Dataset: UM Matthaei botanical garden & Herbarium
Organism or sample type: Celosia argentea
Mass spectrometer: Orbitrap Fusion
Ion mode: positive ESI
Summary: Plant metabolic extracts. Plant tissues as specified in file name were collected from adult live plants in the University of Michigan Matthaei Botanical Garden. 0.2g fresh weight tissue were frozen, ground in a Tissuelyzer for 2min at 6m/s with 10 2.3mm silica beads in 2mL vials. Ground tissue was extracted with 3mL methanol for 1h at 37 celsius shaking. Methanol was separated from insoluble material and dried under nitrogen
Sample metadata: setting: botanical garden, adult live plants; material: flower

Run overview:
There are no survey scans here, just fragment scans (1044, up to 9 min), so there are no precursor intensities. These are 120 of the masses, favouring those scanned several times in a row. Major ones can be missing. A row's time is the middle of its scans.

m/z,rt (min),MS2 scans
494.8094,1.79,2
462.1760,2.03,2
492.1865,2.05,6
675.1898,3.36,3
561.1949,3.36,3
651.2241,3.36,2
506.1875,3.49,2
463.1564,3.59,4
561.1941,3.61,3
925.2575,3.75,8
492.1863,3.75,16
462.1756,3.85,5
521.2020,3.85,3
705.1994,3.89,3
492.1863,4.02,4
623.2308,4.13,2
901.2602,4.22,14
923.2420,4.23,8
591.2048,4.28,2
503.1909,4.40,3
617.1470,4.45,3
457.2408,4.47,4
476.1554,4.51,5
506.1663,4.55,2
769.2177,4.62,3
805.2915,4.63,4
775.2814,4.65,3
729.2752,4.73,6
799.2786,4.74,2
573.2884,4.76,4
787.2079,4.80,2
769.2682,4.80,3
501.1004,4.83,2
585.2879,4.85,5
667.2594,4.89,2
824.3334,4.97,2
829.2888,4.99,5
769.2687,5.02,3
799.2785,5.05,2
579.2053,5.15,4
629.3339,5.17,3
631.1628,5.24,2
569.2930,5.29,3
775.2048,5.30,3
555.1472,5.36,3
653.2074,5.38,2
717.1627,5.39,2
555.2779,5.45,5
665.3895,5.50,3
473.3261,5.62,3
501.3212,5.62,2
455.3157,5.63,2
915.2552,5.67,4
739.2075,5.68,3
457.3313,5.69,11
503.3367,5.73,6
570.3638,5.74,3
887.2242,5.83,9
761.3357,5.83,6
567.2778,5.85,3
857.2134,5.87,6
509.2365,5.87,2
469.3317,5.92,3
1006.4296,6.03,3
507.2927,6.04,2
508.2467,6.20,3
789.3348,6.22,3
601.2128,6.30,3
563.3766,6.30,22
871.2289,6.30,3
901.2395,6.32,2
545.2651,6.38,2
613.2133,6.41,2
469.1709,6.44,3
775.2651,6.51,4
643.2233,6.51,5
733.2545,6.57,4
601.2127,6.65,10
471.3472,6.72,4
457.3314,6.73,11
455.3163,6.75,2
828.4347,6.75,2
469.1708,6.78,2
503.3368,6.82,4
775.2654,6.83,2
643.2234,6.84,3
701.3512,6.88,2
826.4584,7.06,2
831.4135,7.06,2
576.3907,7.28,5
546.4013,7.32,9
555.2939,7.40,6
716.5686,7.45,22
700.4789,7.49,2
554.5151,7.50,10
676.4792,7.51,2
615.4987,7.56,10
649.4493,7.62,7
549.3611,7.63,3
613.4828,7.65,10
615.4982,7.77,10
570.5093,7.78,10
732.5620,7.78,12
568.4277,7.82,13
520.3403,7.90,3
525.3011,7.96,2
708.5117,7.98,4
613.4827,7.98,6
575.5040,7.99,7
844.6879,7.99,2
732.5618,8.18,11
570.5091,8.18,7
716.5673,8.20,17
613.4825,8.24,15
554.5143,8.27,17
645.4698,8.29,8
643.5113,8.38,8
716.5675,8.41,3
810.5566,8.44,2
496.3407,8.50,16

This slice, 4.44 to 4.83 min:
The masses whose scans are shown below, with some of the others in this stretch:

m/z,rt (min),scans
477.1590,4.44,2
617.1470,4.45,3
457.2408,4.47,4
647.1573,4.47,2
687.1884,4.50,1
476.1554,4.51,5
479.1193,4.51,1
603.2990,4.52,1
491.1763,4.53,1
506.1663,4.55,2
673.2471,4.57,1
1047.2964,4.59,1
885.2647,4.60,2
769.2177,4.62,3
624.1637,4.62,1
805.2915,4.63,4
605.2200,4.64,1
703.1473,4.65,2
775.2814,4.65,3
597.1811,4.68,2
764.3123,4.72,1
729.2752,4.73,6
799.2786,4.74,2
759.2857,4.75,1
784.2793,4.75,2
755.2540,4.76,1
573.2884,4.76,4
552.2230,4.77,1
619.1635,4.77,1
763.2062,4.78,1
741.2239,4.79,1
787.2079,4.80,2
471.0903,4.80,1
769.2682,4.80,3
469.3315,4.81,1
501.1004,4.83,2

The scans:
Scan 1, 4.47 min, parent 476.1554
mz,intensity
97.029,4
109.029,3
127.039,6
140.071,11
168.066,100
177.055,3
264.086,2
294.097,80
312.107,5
Tentative composition C23H26NO10+. Estimated probability 0.51.
Peaks: 97.029 C5H5O2+ | 127.039 C6H7O3+ | 140.071 C7H10NO2+ | 168.066 C8H10NO3+ | 294.097 C14H16NO6+ loss of C9H10O4 | 312.107 C14H18NO7+ loss of C9H8O3

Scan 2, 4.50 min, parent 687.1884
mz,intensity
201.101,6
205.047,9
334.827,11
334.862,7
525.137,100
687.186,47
Tentative composition C31H36NaO16+. Estimated probability 0.71.
Peaks: 205.047 C9H10NaO4+ | 525.137 C25H26NaO11+ loss of C6H10O5 | 687.186 C31H36NaO16+ (precursor)

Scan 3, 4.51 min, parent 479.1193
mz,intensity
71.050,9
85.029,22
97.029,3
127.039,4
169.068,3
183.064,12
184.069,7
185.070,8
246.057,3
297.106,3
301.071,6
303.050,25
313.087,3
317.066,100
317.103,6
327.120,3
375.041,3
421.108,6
Ion formula C22H23O12+; adduct and structure open. Estimated probability 1.00.
Peaks: 71.050 C4H7O+ | 85.029 C4H5O2+ | 183.064 C9H11O4+ | 301.071 C16H13O6+ loss of C6H10O6 | 303.050 C15H11O7+ loss of C7H12O5 | 317.066 C16H13O7+ loss of C6H10O5 | 317.103 C17H17O6+ loss of C5H6O6

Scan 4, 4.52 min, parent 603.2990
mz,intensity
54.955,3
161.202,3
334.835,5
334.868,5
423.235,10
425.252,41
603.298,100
C27H48NaO13+; most likely C27H48O13 as [M+Na]+. No structure assigned. A better scan would help confirm this. Estimated probability 0.91.
Chance of each structure for C27H48O13 [M+Na]+: C=CC(C)(CCC=C(C)CCC(OC1OC(CO)C(O)C(O)C1O)C(C)(C)O)OC1OC(CO)C(O)C(O)C1O (in silico): 11% | C=CC(C)(CCC=C(C)CCC(O)C(C)(C)OC1OC(CO)C(O)C(O)C1O)OC1OC(CO)C(O)C(O)C1O (in silico): 4% | none of these: 85%
Peaks: 423.235 C21H36NaO7+ loss of C6H12O6 | 425.252 C21H38NaO7+ loss of C6H10O6 | 603.298 C27H48NaO13+ (precursor)

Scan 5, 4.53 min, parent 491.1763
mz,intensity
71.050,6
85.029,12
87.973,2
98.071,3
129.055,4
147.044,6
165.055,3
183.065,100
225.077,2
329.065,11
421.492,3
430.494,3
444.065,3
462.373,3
C21H31O13+; most likely C21H30O13 as [M+H]+. No structure assigned. Estimated probability 0.97. Class: Organooxygen compounds.
Chance of each structure for C21H30O13 [M+H]+: COc1cc(O)c(C(C)=O)c(OC2OC(COC3OC(C)C(O)C(O)C3O)C(O)C(O)C2O)c1: 6% | COc1cc(OC2OC(COC3OC(C)C(O)C(O)C3O)C(O)C(O)C2O)cc(O)c1C(C)=O: 5% | none of these: 89%
Peaks: 71.050 C4H7O+ | 85.029 C4H5O2+ | 129.055 C6H9O3+ | 147.044 C9H7O2+ | 183.065 C9H11O4+

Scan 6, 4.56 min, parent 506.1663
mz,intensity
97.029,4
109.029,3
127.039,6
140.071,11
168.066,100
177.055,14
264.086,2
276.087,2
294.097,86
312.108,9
Tentative composition C24H28NO11+. Estimated probability 0.81.
Peaks: 127.039 C6H7O3+ | 140.071 C7H10NO2+ | 168.066 C8H10NO3+ | 177.055 C10H9O3+ | 294.097 C14H16NO6+ | 312.108 C14H18NO7+ loss of C10H10O4

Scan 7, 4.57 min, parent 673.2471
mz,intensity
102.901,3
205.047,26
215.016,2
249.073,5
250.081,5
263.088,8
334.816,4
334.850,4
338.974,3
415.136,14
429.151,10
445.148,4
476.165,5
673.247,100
C32H42NaO14+; most likely C32H42O14 as [M+Na]+. No structure assigned. Estimated probability 0.96.
Chance of each structure for C32H42O14 [M+Na]+: COc1cc(C(O)C(CO)Oc2c(OC)cc(C(O)C(CO)Oc3c(OC)cc(CC(O)CO)cc3OC)cc2OC)ccc1O: 34% | COc1cc(C(O)C(CO)Oc2c(OC)cc(C(O)C(CO)Oc3c(OC)cc(C(C)O)cc3OC)cc2OC)cc(OC)c1O (in silico): 5% | none of these: 61%
Peaks: 205.047 C9H10NaO4+ | 215.016 C6H8NaO7+ | 249.073 C11H14NaO5+ | 250.081 C11H15NaO5+• | 263.088 C12H16NaO5+ | 415.136 C20H24NaO8+ | 429.151 C21H26NaO8+ | 445.148 C21H26NaO9+ | 476.165 C22H29NaO10+• | 673.247 C32H42NaO14+ (precursor)

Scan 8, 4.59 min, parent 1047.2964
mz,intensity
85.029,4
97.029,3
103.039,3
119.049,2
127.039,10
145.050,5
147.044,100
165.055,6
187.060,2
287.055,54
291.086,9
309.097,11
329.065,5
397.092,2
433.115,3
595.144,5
C48H55O26+; most likely C48H54O26 as [M+H]+. No structure assigned. Estimated probability 0.86.
Peaks: 85.029 C4H5O2+ | 127.039 C6H7O3+ | 145.050 C6H9O4+ | 147.044 C9H7O2+ | 165.055 C9H9O3+ | 287.055 C15H11O6+ | 291.086 C15H15O6+ | 309.097 C15H17O7+ | 329.065 C17H13O7+ | 595.144 C30H27O13+

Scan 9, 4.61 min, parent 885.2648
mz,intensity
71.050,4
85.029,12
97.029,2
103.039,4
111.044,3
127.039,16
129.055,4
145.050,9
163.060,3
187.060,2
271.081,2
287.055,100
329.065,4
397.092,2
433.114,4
Ion formula C39H49O23+; adduct and structure open. Estimated probability 0.98.
Peaks: 85.029 C4H5O2+ | 103.039 C4H7O3+ | 127.039 C6H7O3+ | 129.055 C6H9O3+ | 145.050 C6H9O4+ | 287.055 C15H11O6+ | 329.065 C17H13O7+

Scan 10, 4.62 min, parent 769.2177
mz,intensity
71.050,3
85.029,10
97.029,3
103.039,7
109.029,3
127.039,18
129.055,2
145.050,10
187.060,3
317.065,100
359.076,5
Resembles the [M+H]+ spectrum of a known compound (COc1cc(O)c2c(=O)c(OC3OC(COC(=O)CC(C)(O)CC(=O)O)C(OC4OC(C)C(O)C(O)C4O)C(O)C3O)c(-c3ccc(O)cc3)oc2c1, m/z 753.2237); the precursor differs by +O. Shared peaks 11, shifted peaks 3. Formula C34H40O20, [M+H]+. Most simply an extra oxygen (hydroxylated or oxidized form), position undetermined. The scaffold is a hypothesis.
Peaks: 71.050 C4H7O+ | 85.029 C4H5O2+ | 97.029 C5H5O2+ | 103.039 C4H7O3+ | 109.029 C6H5O2+ | 127.039 C6H7O3+ | 129.055 C6H9O3+ | 145.050 C6H9O4+ | 187.060 C8H11O5+ | 317.065 C16H13O7+ | 359.076 C18H15O8+

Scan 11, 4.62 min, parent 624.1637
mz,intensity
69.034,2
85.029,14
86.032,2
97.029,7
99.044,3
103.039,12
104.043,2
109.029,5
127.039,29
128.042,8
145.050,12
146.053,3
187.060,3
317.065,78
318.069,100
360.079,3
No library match. Formula: undetermined. Fragments with one fitting formula: 145.050 C6H9O4+, 127.039 C6H7O3+, 109.029 C6H5O2+, 103.039 C4H7O3+, 97.029 C5H5O2+, 85.029 C4H5O2+.

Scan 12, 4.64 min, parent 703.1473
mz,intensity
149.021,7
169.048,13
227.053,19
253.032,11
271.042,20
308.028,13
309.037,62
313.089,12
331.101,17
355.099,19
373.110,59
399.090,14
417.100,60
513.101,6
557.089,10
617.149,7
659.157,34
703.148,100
C30H32NaO18+; most likely C30H32O18 as [M+Na]+. No structure assigned. Estimated probability 0.97. Class: Flavonoids.
Chance of each structure for C30H32O18 [M+Na]+: Kaempferol 3-(6G-malonylneohesperidoside), CC1OC(OC2C(Oc3c(-c4ccc(O)cc4)oc4cc(O)cc(O)c4c3=O)OC(COC(=O)CC(=O)O)C(O)C2O)C(O)C(O)C1O: 48% | none of these: 52%
Peaks: 149.021 C6H6NaO3+ | 169.048 C6H10NaO4+ | 227.053 C8H12NaO6+ | 253.032 C9H10NaO7+ | 271.042 C9H12NaO8+ | 308.028 C15H9NaO6+• | 309.037 C15H10NaO6+ | 313.089 C12H18NaO8+ | 331.101 C12H20NaO9+ | 355.099 C14H20NaO9+ | 373.110 C14H22NaO10+ | 399.090 C15H20NaO11+ | 417.100 C15H22NaO12+ | 557.089 C24H22NaO14+ loss of C6H10O4 | 617.149 C27H30NaO15+ loss of C3H2O3 | 659.157 C29H32NaO16+ loss of CO2 | 703.148 C30H32NaO18+ (precursor)

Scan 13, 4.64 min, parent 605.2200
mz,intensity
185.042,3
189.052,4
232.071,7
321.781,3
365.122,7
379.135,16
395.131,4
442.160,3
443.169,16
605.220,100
C28H38NaO13+; most likely C28H38O13 as [M+Na]+. No structure assigned. Estimated probability 0.99.
Chance of each structure for C28H38O13 [M+Na]+: COc1cc(C=CCO)cc(OC)c1OC(CO)Cc1cc(OC)c(OC2OC(CO)C(O)C(O)C2O)c(OC)c1 (in silico): 16% | COc1cc(C=CCO)cc(OC)c1OC(C)C(O)c1cc(OC)c(OC2OC(CO)C(O)C(O)C2O)c(OC)c1: 7% | none of these: 77%
Peaks: 185.042 C6H10NaO5+ | 189.052 C9H10NaO3+ | 232.071 C11H13NaO4+• | 365.122 C18H21O8+ | 395.131 C17H24NaO9+ | 442.160 C22H27NaO8+• | 443.169 C22H28NaO8+ loss of C6H10O5 | 605.220 C28H38NaO13+ (precursor)

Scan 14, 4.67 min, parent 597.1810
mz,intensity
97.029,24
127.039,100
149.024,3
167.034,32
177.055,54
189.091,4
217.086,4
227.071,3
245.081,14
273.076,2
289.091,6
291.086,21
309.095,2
[M+H]+ of C27H32O15; a weak lead is COc1cc(C=CC(=O)OCC2(O)COC(OCC3OC(Oc4c(C)occc4=O)C(O)C(O)C3O)C2O)ccc1O or something close to it. Estimated probability 0.52.
Chance of each structure for C27H32O15 [M+H]+: COc1cc(C=CC(=O)OCC2(O)COC(OCC3OC(Oc4c(C)occc4=O)C(O)C(O)C3O)C2O)ccc1O: 39% | none of these: 61%
Peaks: 97.029 C5H5O2+ | 127.039 C6H7O3+ | 167.034 C8H7O4+ | 177.055 C10H9O3+ | 245.081 C14H13O4+ | 289.091 C12H17O8+ | 291.086 C15H15O6+

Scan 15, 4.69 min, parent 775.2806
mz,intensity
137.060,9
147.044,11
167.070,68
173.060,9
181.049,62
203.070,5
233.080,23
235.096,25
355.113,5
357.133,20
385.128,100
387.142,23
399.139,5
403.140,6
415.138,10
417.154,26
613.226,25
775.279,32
Ion formula C38H47O17+; adduct and structure open. Estimated probability 0.97. Class: Lignan glycosides.
Peaks: 137.060 C8H9O2+ | 147.044 C9H7O2+ | 167.070 C9H11O3+ | 173.060 C11H9O2+ | 181.049 C9H9O4+ | 203.070 C12H11O3+ | 233.080 C13H13O4+ | 235.096 C13H15O4+ | 355.113 C27H15O+ | 357.133 C20H21O6+ | 385.128 C21H21O7+ | 399.139 C29H19O2+ | 403.140 C21H23O8+ | 415.138 C22H23O8+ | 417.154 C22H25O8+ | 775.279 C38H47O17+ (precursor)

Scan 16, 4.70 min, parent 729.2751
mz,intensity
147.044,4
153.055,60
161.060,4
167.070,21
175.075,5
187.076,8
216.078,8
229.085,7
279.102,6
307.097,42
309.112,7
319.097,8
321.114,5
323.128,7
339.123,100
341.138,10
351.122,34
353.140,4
Ion formula C37H45O15+; adduct and structure open. Estimated probability 0.92.
Peaks: 147.044 C9H7O2+ | 153.055 C8H9O3+ | 161.060 C10H9O2+ | 167.070 C9H11O3+ | 175.075 C11H11O2+ | 187.076 C12H11O2+ | 229.085 C14H13O3+ | 279.102 C18H15O3+ | 307.097 C19H15O4+ | 309.112 C19H17O4+ | 319.097 C20H15O4+ | 323.128 C20H19O4+ | 339.123 C20H19O5+ | 341.138 C20H21O5+ | 351.122 C21H19O5+

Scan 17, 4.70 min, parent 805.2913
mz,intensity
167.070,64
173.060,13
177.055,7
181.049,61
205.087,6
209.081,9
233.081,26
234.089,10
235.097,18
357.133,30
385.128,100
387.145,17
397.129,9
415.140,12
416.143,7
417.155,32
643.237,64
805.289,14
Ion formula C39H49O18+; adduct and structure open. Estimated probability 0.94.
Peaks: 167.070 C9H11O3+ | 173.060 C11H9O2+ | 177.055 C10H9O3+ | 181.049 C9H9O4+ | 209.081 C11H13O4+ | 233.081 C13H13O4+ | 234.089 C13H14O4+• | 235.097 C13H15O4+ | 357.133 C20H21O6+ | 385.128 C21H21O7+ | 387.145 C21H23O7+ | 397.129 C22H21O7+ | 415.140 C22H23O8+ | 417.155 C22H25O8+ | 643.237 C33H39O13+ loss of C6H10O5 | 805.289 C39H49O18+ (precursor)

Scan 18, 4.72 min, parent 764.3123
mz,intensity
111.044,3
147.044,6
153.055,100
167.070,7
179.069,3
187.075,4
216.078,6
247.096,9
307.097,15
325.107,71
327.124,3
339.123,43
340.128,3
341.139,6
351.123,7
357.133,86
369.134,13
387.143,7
[M+NH4]+ of C37H46O16; a weak lead is COc1cc(C(O)C(CO)Oc2c(OC)cc(C3Oc4c(OC)cc(C=CCO)cc4C3COC3OC(CO)C(O)C(O)C3O)cc2OC)ccc1O or something close to it. Estimated probability 0.50.
Chance of each structure for C37H46O16 [M+NH4]+: COc1cc(C(O)C(CO)Oc2c(OC)cc(C3Oc4c(OC)cc(C=CCO)cc4C3COC3OC(CO)C(O)C(O)C3O)cc2OC)ccc1O: 13% | COc1cc(C(O)C(CO)Oc2c(OC)cc(C3Oc4c(OC)cc(C=CCO)cc4C3CO)cc2OC)ccc1OC1OC(CO)C(O)C(O)C1O (in silico): 3% | none of these: 84%
Peaks: 147.044 C9H7O2+ | 153.055 C8H9O3+ | 167.070 C9H11O3+ | 247.096 C14H15O4+ | 307.097 C19H15O4+ | 325.107 C19H17O5+ | 339.123 C20H19O5+ | 341.139 C20H21O5+ | 351.123 C21H19O5+ | 357.133 C20H21O6+ | 369.134 C21H21O6+ | 387.143 C21H23O7+

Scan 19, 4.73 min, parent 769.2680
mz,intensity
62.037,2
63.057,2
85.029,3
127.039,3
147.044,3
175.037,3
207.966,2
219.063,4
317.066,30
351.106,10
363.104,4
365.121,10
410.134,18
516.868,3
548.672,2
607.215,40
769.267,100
Appears at about the same time as scan 18, and together they fit one molecule, C37H46O16, as [M+NH4]+ there and [M+Na]+ here. That would make the ion C37H46NaO16+.
Chance of each structure for C37H46O16 [M+Na]+: COc1cc(C2OCC3C(c4cc(OC)c(OC(CO)C(O)c5ccc(OC6OC(CO)C(O)C(O)C6O)c(OC)c5)c(OC)c4)OCC23)ccc1O (in silico): 14% | COc1cc(C2OC(c3cc(OC)c(OC(CO)C(O)c4ccc(OC5OC(CO)C(O)C(O)C5O)c(OC)c4)c(OC)c3)C3COCC23)ccc1O: 4% | none of these: 82%
Peaks: 85.029 C4H5O2+ | 127.039 C6H7O3+ | 147.044 C9H7O2+ | 175.037 C8H8NaO3+ | 219.063 C10H12NaO4+ | 317.066 C16H13O7+ | 351.106 C15H20NaO8+ | 363.104 C16H20NaO8+ | 365.121 C16H22NaO8+ | 410.134 C21H23NaO7+• | 607.215 C31H36NaO11+ loss of C6H10O5 | 769.267 C37H46NaO16+ (precursor)

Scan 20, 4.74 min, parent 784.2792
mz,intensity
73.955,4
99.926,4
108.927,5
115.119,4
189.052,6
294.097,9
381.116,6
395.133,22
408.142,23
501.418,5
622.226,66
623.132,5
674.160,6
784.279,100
Tentative composition C32H48NO21+. What was isolated is the M+2 isotope of that ion. Estimated probability 0.68.

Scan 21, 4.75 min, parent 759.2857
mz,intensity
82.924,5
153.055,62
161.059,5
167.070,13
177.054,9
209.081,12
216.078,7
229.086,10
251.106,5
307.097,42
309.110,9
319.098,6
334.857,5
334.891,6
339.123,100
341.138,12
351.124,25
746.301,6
Tentative composition C38H47O16+. Estimated probability 0.81.
Peaks: 153.055 C8H9O3+ | 161.059 C10H9O2+ | 167.070 C9H11O3+ | 177.054 C10H9O3+ | 209.081 C11H13O4+ | 229.086 C14H13O3+ | 251.106 C17H15O2+ | 307.097 C19H15O4+ | 319.098 C20H15O4+ | 339.123 C20H19O5+ | 341.138 C20H21O5+ | 351.124 C21H19O5+

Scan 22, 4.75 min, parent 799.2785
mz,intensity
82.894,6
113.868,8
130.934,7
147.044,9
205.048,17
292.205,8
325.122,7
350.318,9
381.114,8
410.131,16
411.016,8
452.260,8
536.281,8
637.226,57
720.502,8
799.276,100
C38H48NaO17+; most likely C38H48O17 as [M+Na]+. No structure assigned. A better scan would help confirm this. Estimated probability 0.92.
Chance of each structure for C38H48O17 [M+Na]+: COc1cc(C2Oc3c(OC)cc(C=CCO)cc3C2CO)cc(OC)c1OC(CO)C(O)c1cc(OC)c(OC2OC(CO)C(O)C(O)C2O)c(OC)c1 (in silico): 6% | COc1cc(C2OCC3C(c4cc(OC)c(OC(CO)C(O)c5cc(OC)c(OC6OC(CO)C(O)C(O)C6O)c(OC)c5)c(OC)c4)OCC23)ccc1O (in silico): 5% | none of these: 89%
Peaks: 147.044 C9H7O2+ | 205.048 C9H10NaO4+ | 325.122 C23H17O2+ | 410.131 C30H18O2+• | 637.226 C32H38NaO12+ loss of C6H10O5 | 799.276 C38H48NaO17+ (precursor)

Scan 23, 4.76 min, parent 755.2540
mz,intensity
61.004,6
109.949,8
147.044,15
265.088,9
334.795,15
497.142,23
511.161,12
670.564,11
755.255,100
Tentative composition C33H46NaO18+. What was isolated is the M+2 isotope of that ion.

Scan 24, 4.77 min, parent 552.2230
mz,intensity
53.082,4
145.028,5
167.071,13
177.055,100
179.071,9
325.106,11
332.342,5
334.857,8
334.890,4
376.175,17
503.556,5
Tentative composition C30H34NO9+. Estimated probability 0.52.
Peaks: 145.028 C9H5O2+ | 167.071 C9H11O3+ | 177.055 C10H9O3+ | 179.071 C10H11O3+ | 325.106 C19H17O5+ | 376.175 C20H26NO6+ loss of C10H8O3

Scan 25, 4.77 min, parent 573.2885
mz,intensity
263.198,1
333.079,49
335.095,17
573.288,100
C26H46NaO12+; most likely C26H46O12 as [M+Na]+. No structure assigned. Estimated probability 0.99.
Peaks: 333.079 C11H18NaO10+ | 335.095 C11H20NaO10+ | 573.288 C26H46NaO12+ (precursor)

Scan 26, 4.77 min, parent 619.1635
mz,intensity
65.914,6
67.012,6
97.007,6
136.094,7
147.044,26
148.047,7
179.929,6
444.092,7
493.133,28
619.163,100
Ion formula C27H32NaO15+; adduct and structure open. Estimated probability 0.94.
Peaks: 147.044 C9H7O2+ | 493.133 C21H26NaO12+ loss of C6H6O3 | 619.163 C27H32NaO15+ (precursor)

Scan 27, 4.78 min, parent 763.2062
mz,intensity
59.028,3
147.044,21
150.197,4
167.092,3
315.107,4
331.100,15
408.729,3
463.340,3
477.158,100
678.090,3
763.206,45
C33H40NaO19+; most likely C33H40O19 as [M+Na]+. No structure assigned. Estimated probability 0.95. Class: Flavonoids.
Peaks: 147.044 C9H7O2+ | 315.107 C14H19O8+ | 331.100 C12H20NaO9+ | 477.158 C18H30NaO13+ | 763.206 C33H40NaO19+ (precursor)

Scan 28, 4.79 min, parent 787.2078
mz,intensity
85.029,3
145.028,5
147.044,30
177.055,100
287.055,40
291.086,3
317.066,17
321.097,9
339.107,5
C37H39O19+; most likely C37H38O19 as [M+H]+. No structure assigned. Estimated probability 0.96. Class: Flavonoids.
Chance of each structure for C37H38O19 [M+H]+: COc1cc(C=CC(=O)OCC2OC(OC3C(Oc4c(-c5ccc(O)cc5)oc5cc(O)cc(O)c5c4=O)OC(CO)C(O)C3O)C(O)C(O)C2O)ccc1O: 9% | COc1cc(C=CC(=O)OCC2OC(Oc3c(-c4ccc(O)cc4)oc4cc(OC5OC(CO)C(O)C(O)C5O)cc(O)c4c3=O)C(O)C(O)C2O)ccc1O: 5% | COc1cc(C=CC(=O)OC2C(Oc3cc(O)c4c(=O)c(OC5OC(CO)C(O)C(O)C5O)c(-c5ccc(O)cc5)oc4c3)OC(CO)C(O)C2O)ccc1O: 5% | Allivictoside F, COc1cc(C=CC(=O)OC2C(Oc3c(-c4ccc(O)cc4)oc4cc(OC5OC(CO)C(O)C(O)C5O)cc(O)c4c3=O)OC(CO)C(O)C2O)ccc1O: 4% | none of these: 77%
Peaks: 145.028 C9H5O2+ | 147.044 C9H7O2+ | 177.055 C10H9O3+ | 287.055 C15H11O6+ | 317.066 C16H13O7+ | 321.097 C16H17O7+ | 339.107 C16H19O8+

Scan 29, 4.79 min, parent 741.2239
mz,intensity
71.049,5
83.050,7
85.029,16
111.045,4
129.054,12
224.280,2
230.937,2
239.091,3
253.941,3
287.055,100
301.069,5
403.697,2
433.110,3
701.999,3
Elutes with scan 27, and the two masses fit one molecule, C33H40O19, as [M+Na]+ there and [M+H]+ here. So this ion is probably C33H41O19+.
Chance of each structure for C33H40O19 [M+H]+: Kaempferol-3-Glucoside-2''-Rhamnoside-7-Rhamnoside, CC1OC(Oc2cc(O)c3c(=O)c(OC4OC(CO)C(O)C(O)C4OC4OC(C)C(O)C(O)C4O)c(-c4ccc(O)cc4)oc3c2)C(O)C(O)C1O: 16% | CC1OC(Oc2cc(O)c3c(=O)c(OC4OC(C)C(O)C(O)C4OC4OC(CO)C(O)C(O)C4O)c(-c4ccc(O)cc4)oc3c2)C(O)C(O)C1O: 10% | CC1OC(Oc2c(-c3ccc(O)cc3)oc3cc(OC4OC(CO)C(O)C(O)C4OC4OC(C)C(O)C(O)C4O)cc(O)c3c2=O)C(O)C(O)C1O: 9% | CC1OC(Oc2cc(O)c3c(=O)c(OC4OC(C)C(OC5OC(CO)C(O)C(O)C5O)C(O)C4O)c(-c4ccc(O)cc4)oc3c2)C(O)C(O)C1O: 8% | none of these: 57%
Peaks: 71.049 C4H7O+ | 83.050 C5H7O+ | 85.029 C4H5O2+ | 111.045 C6H7O2+ | 129.054 C6H9O3+ | 287.055 C15H11O6+

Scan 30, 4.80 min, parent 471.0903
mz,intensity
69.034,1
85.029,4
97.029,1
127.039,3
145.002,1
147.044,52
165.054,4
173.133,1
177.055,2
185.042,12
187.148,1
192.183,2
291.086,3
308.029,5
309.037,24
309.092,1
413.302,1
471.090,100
[M+Na]+ of C21H20O11; probably Kaempferol-3-O-glucoside, O=c1c(OC2OC(CO)C(O)C(O)C2O)c(-c2ccc(O)cc2)oc2cc(O)cc(O)c12 or a near isomer. Estimated probability 0.70. Class: Flavonoids.
Peaks: 85.029 C4H5O2+ | 127.039 C6H7O3+ | 147.044 C9H7O2+ | 165.054 C9H9O3+ | 177.055 C10H9O3+ | 185.042 C6H10NaO5+ | 291.086 C15H15O6+ loss of C6H5NaO5 | 308.029 C15H9NaO6+• | 309.037 C15H10NaO6+ loss of C6H10O5 | 471.090 C21H20NaO11+ (precursor)

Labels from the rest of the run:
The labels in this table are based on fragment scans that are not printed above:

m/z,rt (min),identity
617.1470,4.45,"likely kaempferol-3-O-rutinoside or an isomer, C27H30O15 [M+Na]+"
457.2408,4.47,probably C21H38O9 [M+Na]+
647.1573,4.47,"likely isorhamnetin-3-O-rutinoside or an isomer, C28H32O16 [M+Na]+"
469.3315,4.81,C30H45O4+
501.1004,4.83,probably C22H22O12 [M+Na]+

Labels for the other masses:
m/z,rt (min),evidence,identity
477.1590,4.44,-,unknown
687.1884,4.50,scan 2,tentatively C31H36NaO16+
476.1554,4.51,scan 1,tentatively C23H26NO10+
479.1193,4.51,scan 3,C22H23O12+
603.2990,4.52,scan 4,probably C27H48O13 [M+Na]+
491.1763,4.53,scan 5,probably C21H30O13 [M+H]+
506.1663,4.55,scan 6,tentatively C24H28NO11+
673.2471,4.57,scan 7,probably C32H42O14 [M+Na]+
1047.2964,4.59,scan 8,probably C48H54O26 [M+H]+
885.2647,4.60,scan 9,C39H49O23+
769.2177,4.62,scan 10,probably C34H40O20 [M+H]+
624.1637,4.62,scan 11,unknown
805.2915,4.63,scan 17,C39H49O18+
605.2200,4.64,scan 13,probably C28H38O13 [M+Na]+
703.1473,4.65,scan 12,probably C30H32O18 [M+Na]+
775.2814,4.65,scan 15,C38H47O17+
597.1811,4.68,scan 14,"tentatively COc1cc(C=CC(=O)OCC2(O)COC(OCC3OC(Oc4c(C)occc4=O)C(O)C(O)C3O)C2O)ccc1O or an isomer, C27H32O15 [M+H]+"
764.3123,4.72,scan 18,"tentatively COc1cc(C(O)C(CO)Oc2c(OC)cc(C3Oc4c(OC)cc(C=CCO)cc4C3COC3OC(CO)C(O)C(O)C3O)cc2OC)ccc1O or an isomer, C37H46O16 [M+NH4]+"
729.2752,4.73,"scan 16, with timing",probably [M+H-H2O]+ of the molecule that gives 764.3123 (C37H46O16)
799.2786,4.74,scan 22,probably C38H48O17 [M+Na]+
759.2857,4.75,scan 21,tentatively C38H47O16+
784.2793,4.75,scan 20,perhaps an isotope peak of C32H48NO21+
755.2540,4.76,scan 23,perhaps an isotope peak of C33H46NaO18+
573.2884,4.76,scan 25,probably C26H46O12 [M+Na]+
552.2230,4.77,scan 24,tentatively C30H34NO9+
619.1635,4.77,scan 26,C27H32NaO15+
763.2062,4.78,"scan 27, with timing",probably [M+Na]+ of the molecule that gives 741.2239 (C33H40O19)
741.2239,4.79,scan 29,probably C33H40O19 [M+H]+
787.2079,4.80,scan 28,probably C37H38O19 [M+H]+
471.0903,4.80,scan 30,"likely Kaempferol-3-O-glucoside or an isomer, C21H20O11 [M+Na]+"
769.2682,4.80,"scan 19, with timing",probably [M+Na]+ of the molecule that gives 764.3123 (C37H46O16)

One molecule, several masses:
- At 4.72 min, 3 masses probably come from one molecule, tentatively COc1cc(C(O)C(CO)Oc2c(OC)cc(C3Oc4c(OC)cc(C=CCO)cc4C3COC3OC(CO)C(O)C(O)C3O)cc2OC)ccc1O or an isomer (C37H46O16): 764.3123 [M+NH4]+, 769.2682 [M+Na]+ and 729.2752 [M+H-H2O]+.
- At 4.79 min, 2 masses probably come from one molecule, C33H40O19: 741.2239 [M+H]+ and 763.2062 [M+Na]+.